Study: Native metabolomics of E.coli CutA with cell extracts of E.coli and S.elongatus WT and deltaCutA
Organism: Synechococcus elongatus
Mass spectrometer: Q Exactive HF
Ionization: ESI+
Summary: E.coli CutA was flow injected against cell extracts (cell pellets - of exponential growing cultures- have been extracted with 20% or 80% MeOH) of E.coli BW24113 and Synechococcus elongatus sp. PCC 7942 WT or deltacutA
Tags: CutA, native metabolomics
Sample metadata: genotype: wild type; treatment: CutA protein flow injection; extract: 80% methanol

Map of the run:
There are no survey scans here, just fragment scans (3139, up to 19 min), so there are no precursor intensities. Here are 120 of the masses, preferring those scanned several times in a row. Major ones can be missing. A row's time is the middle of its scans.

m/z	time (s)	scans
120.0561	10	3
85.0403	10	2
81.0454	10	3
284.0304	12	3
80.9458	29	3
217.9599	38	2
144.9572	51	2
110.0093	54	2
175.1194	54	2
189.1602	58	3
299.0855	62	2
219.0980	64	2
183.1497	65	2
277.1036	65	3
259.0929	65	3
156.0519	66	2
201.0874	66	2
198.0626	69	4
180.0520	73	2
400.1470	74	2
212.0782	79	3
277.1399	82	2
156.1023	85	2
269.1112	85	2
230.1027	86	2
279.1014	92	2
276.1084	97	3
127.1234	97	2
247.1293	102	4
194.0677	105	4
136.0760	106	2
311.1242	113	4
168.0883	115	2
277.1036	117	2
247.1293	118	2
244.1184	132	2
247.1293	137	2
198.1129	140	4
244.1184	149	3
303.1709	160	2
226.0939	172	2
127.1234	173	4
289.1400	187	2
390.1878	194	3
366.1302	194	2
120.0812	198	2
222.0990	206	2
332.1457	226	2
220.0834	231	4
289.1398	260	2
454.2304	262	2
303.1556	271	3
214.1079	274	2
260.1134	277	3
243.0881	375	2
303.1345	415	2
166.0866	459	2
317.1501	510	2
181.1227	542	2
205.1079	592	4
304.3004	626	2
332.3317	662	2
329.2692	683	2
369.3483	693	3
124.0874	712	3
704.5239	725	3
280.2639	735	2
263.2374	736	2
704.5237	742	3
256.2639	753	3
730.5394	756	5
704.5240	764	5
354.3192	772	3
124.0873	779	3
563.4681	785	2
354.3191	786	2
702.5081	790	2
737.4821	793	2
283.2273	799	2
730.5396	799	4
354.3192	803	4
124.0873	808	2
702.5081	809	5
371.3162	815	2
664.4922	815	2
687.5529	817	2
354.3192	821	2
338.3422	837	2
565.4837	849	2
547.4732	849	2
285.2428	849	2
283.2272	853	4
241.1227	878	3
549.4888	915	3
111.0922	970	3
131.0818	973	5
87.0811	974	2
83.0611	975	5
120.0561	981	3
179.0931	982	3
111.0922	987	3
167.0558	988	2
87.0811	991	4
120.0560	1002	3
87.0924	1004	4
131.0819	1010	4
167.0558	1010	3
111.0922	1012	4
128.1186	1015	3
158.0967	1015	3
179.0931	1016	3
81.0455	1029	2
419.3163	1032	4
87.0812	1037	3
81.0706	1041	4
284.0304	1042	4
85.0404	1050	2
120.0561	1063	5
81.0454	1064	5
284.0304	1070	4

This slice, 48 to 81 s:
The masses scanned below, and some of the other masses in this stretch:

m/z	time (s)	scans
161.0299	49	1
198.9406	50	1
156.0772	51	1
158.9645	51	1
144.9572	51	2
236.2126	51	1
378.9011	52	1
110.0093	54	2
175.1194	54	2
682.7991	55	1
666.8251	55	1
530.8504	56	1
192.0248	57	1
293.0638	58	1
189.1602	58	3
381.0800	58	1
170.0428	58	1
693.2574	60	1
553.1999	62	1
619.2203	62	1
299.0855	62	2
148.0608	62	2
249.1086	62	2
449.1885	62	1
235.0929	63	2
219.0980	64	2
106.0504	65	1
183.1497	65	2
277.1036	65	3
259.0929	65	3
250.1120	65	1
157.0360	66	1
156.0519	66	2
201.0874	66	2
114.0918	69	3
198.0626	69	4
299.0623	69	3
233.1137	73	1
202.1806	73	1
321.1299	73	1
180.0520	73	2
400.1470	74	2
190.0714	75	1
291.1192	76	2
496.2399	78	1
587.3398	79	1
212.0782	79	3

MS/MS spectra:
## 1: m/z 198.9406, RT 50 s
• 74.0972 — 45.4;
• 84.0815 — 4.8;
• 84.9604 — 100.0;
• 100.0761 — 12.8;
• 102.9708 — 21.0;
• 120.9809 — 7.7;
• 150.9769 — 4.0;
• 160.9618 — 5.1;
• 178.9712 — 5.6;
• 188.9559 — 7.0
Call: No confident match or formula.

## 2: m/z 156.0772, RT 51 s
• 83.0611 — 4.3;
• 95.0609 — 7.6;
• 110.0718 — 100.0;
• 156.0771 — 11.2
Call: Tentatively histidine, NC(Cc1c[nH]cn1)C(=O)O (C6H9N3O2, [M+H]+). Class: Carboxylic acids and derivatives.
Possible structures for C6H9N3O2 [M+H]+ (probability):
  histidine, NC(Cc1c[nH]cn1)C(=O)O (68%)
  something else (32%)
Peaks:
  83.0611 C4H7N2+
  95.0609 C5H7N2+
  110.0718 C5H8N3+
  156.0771 C6H10N3O2+ (precursor)

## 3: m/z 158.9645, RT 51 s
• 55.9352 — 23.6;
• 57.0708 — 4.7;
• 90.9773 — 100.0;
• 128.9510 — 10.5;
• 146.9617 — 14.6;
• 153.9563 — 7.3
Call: Reads as salt cluster ion.

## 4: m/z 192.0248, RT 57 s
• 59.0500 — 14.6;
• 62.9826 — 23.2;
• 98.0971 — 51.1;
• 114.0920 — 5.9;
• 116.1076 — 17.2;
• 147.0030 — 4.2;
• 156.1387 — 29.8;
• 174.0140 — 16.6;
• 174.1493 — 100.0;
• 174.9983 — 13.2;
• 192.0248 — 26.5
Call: Neutral losses: NH3 to 174.9983, H2O to 174.0140, C5H7NO3 to 62.9826.

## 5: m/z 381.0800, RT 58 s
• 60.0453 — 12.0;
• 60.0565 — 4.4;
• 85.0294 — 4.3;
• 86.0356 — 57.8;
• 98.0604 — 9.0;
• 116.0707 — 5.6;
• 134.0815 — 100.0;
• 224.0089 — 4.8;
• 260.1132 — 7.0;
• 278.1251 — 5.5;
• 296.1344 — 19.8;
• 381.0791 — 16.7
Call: Low-mass fragments fit 134.0815 C5H12NO3+, 98.0604 C5H8NO+.

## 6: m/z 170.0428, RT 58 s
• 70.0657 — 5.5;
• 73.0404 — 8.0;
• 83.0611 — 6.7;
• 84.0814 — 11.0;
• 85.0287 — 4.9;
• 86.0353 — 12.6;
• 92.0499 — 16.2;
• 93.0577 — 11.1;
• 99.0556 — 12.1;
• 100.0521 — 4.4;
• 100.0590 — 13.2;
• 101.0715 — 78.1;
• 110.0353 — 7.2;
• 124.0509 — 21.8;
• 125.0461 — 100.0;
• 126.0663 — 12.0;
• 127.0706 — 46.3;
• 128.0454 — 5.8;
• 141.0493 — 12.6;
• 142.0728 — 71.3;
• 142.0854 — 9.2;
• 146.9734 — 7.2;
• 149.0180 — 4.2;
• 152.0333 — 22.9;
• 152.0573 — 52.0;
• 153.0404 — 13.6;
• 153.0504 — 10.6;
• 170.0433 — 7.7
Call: [M+Na]+ of C5H9NO4: glutamic acid, NC(CCC(=O)O)C(=O)O, or an isomer much like it.

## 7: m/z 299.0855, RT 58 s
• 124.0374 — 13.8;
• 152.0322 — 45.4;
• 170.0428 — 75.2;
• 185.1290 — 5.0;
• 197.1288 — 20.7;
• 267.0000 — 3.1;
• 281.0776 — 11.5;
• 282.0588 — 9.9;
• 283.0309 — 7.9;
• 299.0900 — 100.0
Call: Neutral losses: NH3 to 282.0588, C5H7NO3 to 170.0428. Ranked ion formulas (unconfirmed): C10H16N2NaO7+ 0.40.

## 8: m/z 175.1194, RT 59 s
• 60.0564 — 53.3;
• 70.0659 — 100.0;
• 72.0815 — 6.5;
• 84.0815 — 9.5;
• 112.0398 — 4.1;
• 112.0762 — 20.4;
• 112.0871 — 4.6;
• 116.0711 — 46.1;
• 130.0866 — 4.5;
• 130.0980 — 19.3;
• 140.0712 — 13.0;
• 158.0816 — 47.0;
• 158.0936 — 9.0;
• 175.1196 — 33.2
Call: Likely Arginine, NC(N)=NCCCC(N)C(=O)O (C6H14N4O2, [M+H]+). Class: Carboxylic acids and derivatives.
Possible structures for C6H14N4O2 [M+H]+ (probability):
  Arginine, NC(N)=NCCCC(N)C(=O)O (86%)
  something else (14%)
Peaks:
  70.0659 C4H8N+
  72.0815 C4H10N+
  84.0815 C5H10N+
  112.0871 C5H10N3+
  116.0711 C5H10NO2+ (*CCCC(N)C(=O)O)
  130.0980 C5H12N3O+
  158.0936 C6H12N3O2+
  175.1196 C6H15N4O2+ (precursor)

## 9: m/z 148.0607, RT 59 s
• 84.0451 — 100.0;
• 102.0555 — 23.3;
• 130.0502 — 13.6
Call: Elutes with scan 6, and together they fit one molecule, C5H9NO4, as [M+Na]+ there and [M+H]+ here. Level 2: glutamic acid | C5H9NO4 | [M+H]+ | NC(CCC(=O)O)C(=O)O. Compound class: Organic acids and derivatives > Carboxylic acids and derivatives.
Peaks:
  84.0451 C4H6NO+
  102.0555 C4H8NO2+
  130.0502 C5H8NO3+

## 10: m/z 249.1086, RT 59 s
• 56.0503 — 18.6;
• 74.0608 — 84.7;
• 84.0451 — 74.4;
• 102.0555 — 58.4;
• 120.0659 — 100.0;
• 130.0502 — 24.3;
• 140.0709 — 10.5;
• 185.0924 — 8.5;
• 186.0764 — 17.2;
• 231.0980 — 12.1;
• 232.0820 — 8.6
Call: Likely gamma-glutamylthreonine, CC(O)C(NC(=O)CCC(N)C(=O)O)C(=O)O (C9H16N2O6, [M+H]+). Class: Carboxylic acids and derivatives.
Possible structures for C9H16N2O6 [M+H]+ (probability):
  gamma-glutamylthreonine, CC(O)C(NC(=O)CCC(N)C(=O)O)C(=O)O (77%)
  something else (23%)
Peaks:
  56.0503 C3H6N+
  74.0608 C3H8NO+
  84.0451 C4H6NO+
  102.0555 C4H8NO2+ (*CCC(N)C(=O)O)
  120.0659 C4H10NO3+ (*NC(C(=O)O)C(C)O)
  130.0502 C5H8NO3+ (*C(=O)CCC(N)C(=O)O)
  140.0709 C7H10NO2+
  185.0924 C8H13N2O3+
  186.0764 C8H12NO4+
  231.0980 C9H15N2O5+
  232.0820 C9H14NO6+

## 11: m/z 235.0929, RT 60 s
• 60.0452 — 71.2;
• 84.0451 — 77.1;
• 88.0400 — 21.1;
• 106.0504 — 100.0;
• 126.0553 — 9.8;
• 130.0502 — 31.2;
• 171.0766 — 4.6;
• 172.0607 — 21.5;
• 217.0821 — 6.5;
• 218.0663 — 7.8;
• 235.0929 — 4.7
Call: Likely NC(CCC(=O)NC(CO)C(=O)O)C(=O)O (C8H14N2O6, [M+H]+). Class: Carboxylic acids and derivatives.
Possible structures for C8H14N2O6 [M+H]+ (probability):
  NC(CCC(=O)NC(CO)C(=O)O)C(=O)O (77%)
  something else (23%)
Peaks:
  60.0452 C2H6NO+
  84.0451 C4H6NO+
  88.0400 C3H6NO2+
  106.0504 C3H8NO3+
  126.0553 C6H8NO2+
  130.0502 C5H8NO3+ (*C(=O)CCC(N)C(=O)O)
  171.0766 C7H11N2O3+
  172.0607 C7H10NO4+
  217.0821 C8H13N2O5+
  218.0663 C8H12NO6+
  235.0929 C8H15N2O6+ (precursor)

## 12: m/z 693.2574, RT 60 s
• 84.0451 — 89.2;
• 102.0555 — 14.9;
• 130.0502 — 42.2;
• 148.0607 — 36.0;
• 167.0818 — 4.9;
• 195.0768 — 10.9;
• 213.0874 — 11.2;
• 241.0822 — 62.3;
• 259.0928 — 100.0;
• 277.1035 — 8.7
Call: Low-mass fragments fit 130.0502 C5H8NO3+, 102.0555 C4H8NO2+, 84.0451 C4H6NO+. Commonly read as 84.0451 (glutamate or glutamine fragment), though other structures fit.

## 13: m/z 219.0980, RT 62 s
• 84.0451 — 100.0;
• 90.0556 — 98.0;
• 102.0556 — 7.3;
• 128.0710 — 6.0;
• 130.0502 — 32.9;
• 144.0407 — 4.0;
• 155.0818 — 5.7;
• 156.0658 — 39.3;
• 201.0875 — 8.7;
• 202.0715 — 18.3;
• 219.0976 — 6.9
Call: Likely gamma-glutamyl-beta-alanine, NC(CCC(=O)NCCC(=O)O)C(=O)O (C8H14N2O5, [M+H]+). Class: Carboxylic acids and derivatives.
Possible structures for C8H14N2O5 [M+H]+ (probability):
  gamma-glutamyl-beta-alanine, NC(CCC(=O)NCCC(=O)O)C(=O)O (76%)
  CC(NC(=O)CCC(N)C(=O)O)C(=O)O (4%)
  something else (20%)
Peaks:
  84.0451 C4H6NO+
  90.0556 C3H8NO2+
  102.0556 C4H8NO2+ (*CCC(N)C(=O)O)
  128.0710 C6H10NO2+
  130.0502 C5H8NO3+
  155.0818 C7H11N2O2+
  156.0658 C7H10NO3+
  201.0875 C8H13N2O4+
  202.0715 C8H12NO5+
  219.0976 C8H15N2O5+ (precursor)

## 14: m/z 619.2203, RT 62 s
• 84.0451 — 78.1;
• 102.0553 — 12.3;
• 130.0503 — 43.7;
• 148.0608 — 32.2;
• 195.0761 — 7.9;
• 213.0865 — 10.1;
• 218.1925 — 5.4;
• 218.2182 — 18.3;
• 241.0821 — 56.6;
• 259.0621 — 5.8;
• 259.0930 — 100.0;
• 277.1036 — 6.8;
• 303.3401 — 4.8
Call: Low-mass fragments fit 130.0503 C5H8NO3+, 102.0553 C4H8NO2+, 84.0451 C4H6NO+. Commonly read as 84.0451 (glutamate or glutamine fragment), though other structures fit.

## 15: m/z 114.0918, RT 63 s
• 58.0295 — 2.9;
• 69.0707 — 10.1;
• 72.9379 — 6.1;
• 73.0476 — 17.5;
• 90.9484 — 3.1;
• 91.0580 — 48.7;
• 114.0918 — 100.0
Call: Composition C6H12NO+; not identified further.

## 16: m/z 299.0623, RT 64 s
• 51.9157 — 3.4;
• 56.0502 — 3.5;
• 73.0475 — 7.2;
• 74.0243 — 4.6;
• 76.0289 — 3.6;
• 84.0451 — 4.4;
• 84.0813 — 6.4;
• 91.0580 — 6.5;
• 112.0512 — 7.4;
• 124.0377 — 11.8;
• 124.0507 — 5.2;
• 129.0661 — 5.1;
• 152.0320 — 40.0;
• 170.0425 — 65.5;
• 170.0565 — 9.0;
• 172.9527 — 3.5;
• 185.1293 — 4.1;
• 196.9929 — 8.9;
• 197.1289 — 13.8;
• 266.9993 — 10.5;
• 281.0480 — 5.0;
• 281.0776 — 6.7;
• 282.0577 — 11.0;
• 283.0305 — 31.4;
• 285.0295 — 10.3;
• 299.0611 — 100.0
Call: Low-mass fragments fit 170.0565 C6H8N3O3+, 129.0661 C5H9N2O2+, 112.0512 C4H6N3O+, 84.0813 C5H10N+, 84.0451 C4H6NO+, 74.0243 C2H4NO2+, 56.0502 C3H6N+.

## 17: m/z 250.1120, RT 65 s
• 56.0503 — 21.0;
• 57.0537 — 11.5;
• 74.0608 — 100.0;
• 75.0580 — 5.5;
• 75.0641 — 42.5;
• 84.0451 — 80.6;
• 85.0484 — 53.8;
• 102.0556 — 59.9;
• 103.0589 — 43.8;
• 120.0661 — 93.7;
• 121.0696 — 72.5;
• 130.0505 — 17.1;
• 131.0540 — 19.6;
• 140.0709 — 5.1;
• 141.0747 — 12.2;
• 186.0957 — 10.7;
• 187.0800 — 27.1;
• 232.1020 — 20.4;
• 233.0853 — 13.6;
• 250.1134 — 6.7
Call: Likely gamma-glutamylthreonine, CC(O)C(NC(=O)CCC(N)C(=O)O)C(=O)O (C9H16N2O6, [M+H]+). Class: Carboxylic acids and derivatives. The selected precursor is its M+1 isotope peak.

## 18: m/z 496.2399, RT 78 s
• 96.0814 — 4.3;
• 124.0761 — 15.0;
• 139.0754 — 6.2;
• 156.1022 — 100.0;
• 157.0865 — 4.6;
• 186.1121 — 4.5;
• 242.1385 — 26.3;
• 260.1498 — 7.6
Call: Ion formula probably C21H38NO12+. Class: Organooxygen compounds.
Peaks:
  96.0814 C6H10N+
  124.0761 C7H10NO+
  139.0754 C8H11O2+
  156.1022 C8H14NO2+
  157.0865 C8H13O3+
  260.1498 C12H22NO5+

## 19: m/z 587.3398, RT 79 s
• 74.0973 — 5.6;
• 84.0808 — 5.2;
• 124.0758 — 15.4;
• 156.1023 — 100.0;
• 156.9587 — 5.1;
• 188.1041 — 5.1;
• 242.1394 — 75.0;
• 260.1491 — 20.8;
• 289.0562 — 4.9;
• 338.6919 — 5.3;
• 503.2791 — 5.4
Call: Low-mass fragments fit 156.1023 C8H14NO2+, 84.0808 C5H10N+.

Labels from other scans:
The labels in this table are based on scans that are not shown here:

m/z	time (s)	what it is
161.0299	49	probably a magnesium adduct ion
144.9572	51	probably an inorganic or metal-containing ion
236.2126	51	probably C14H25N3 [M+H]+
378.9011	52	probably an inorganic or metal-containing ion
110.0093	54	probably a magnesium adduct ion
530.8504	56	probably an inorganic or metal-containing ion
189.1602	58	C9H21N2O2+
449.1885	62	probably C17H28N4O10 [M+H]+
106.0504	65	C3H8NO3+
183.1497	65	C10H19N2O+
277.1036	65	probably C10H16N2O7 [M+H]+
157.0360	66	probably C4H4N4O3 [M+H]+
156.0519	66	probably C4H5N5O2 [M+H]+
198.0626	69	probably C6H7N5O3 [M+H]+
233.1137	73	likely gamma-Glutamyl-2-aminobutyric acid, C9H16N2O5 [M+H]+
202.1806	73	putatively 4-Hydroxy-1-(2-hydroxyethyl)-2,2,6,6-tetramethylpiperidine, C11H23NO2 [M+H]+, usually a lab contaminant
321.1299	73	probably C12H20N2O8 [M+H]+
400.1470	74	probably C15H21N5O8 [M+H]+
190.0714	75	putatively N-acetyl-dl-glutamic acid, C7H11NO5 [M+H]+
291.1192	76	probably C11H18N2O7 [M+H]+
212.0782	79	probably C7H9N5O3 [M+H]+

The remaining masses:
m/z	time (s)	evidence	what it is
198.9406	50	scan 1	unknown
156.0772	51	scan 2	tentatively histidine, C6H9N3O2 [M+H]+
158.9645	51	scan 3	probably a salt cluster ion
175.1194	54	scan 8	likely Arginine, C6H14N4O2 [M+H]+
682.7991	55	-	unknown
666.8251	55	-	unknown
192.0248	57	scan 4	unknown
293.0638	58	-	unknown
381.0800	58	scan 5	unknown
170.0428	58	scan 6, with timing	probably [M+Na]+ of the molecule that gives 148.0608 (putatively glutamic acid)
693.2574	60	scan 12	unknown
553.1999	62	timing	probably [2M+H]+ of the molecule that gives 277.1036 (C10H16N2O7)
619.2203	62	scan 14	unknown
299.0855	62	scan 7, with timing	probably [M+Na]+ of the molecule that gives 277.1036 (C10H16N2O7)
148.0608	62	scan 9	putatively glutamic acid, C5H9NO4 [M+H]+
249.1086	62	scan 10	likely gamma-glutamylthreonine, C9H16N2O6 [M+H]+
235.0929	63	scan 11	likely NC(CCC(=O)NC(CO)C(=O)O)C(=O)O, C8H14N2O6 [M+H]+
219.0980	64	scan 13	likely gamma-glutamyl-beta-alanine, C8H14N2O5 [M+H]+
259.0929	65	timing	probably [M+H-H2O]+ of the molecule that gives 277.1036 (C10H16N2O7)
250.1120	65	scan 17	perhaps an isotope peak of C9H17N2O6+
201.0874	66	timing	probably [M+H-H2O]+ of the molecule that gives 219.0980 (likely gamma-glutamyl-beta-alanine)
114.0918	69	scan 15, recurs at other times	probably C6H12NO+ (perhaps background, or a peak's tail)
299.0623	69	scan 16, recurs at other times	unknown (perhaps background, or a peak's tail)
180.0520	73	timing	probably [M+H-H2O]+ of the molecule that gives 198.0626 (C6H7N5O3)
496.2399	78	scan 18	tentatively C21H38NO12+
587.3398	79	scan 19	unknown

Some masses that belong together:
- At 62 s, 2 masses probably come from one molecule, putatively glutamic acid (C5H9NO4): 148.0608 [M+H]+ and 170.0428 [M+Na]+.
- At 64 s, 2 masses probably come from one molecule, likely gamma-glutamyl-beta-alanine (C8H14N2O5): 219.0980 [M+H]+ and 201.0874 [M+H-H2O]+.
- At 65 s, 4 masses probably come from one molecule, C10H16N2O7: 277.1036 [M+H]+, 299.0855 [M+Na]+, 259.0929 [M+H-H2O]+ and 553.1999 [2M+H]+.
- At 69 s, 2 masses probably come from one molecule, C6H7N5O3: 198.0626 [M+H]+ and 180.0520 [M+H-H2O]+.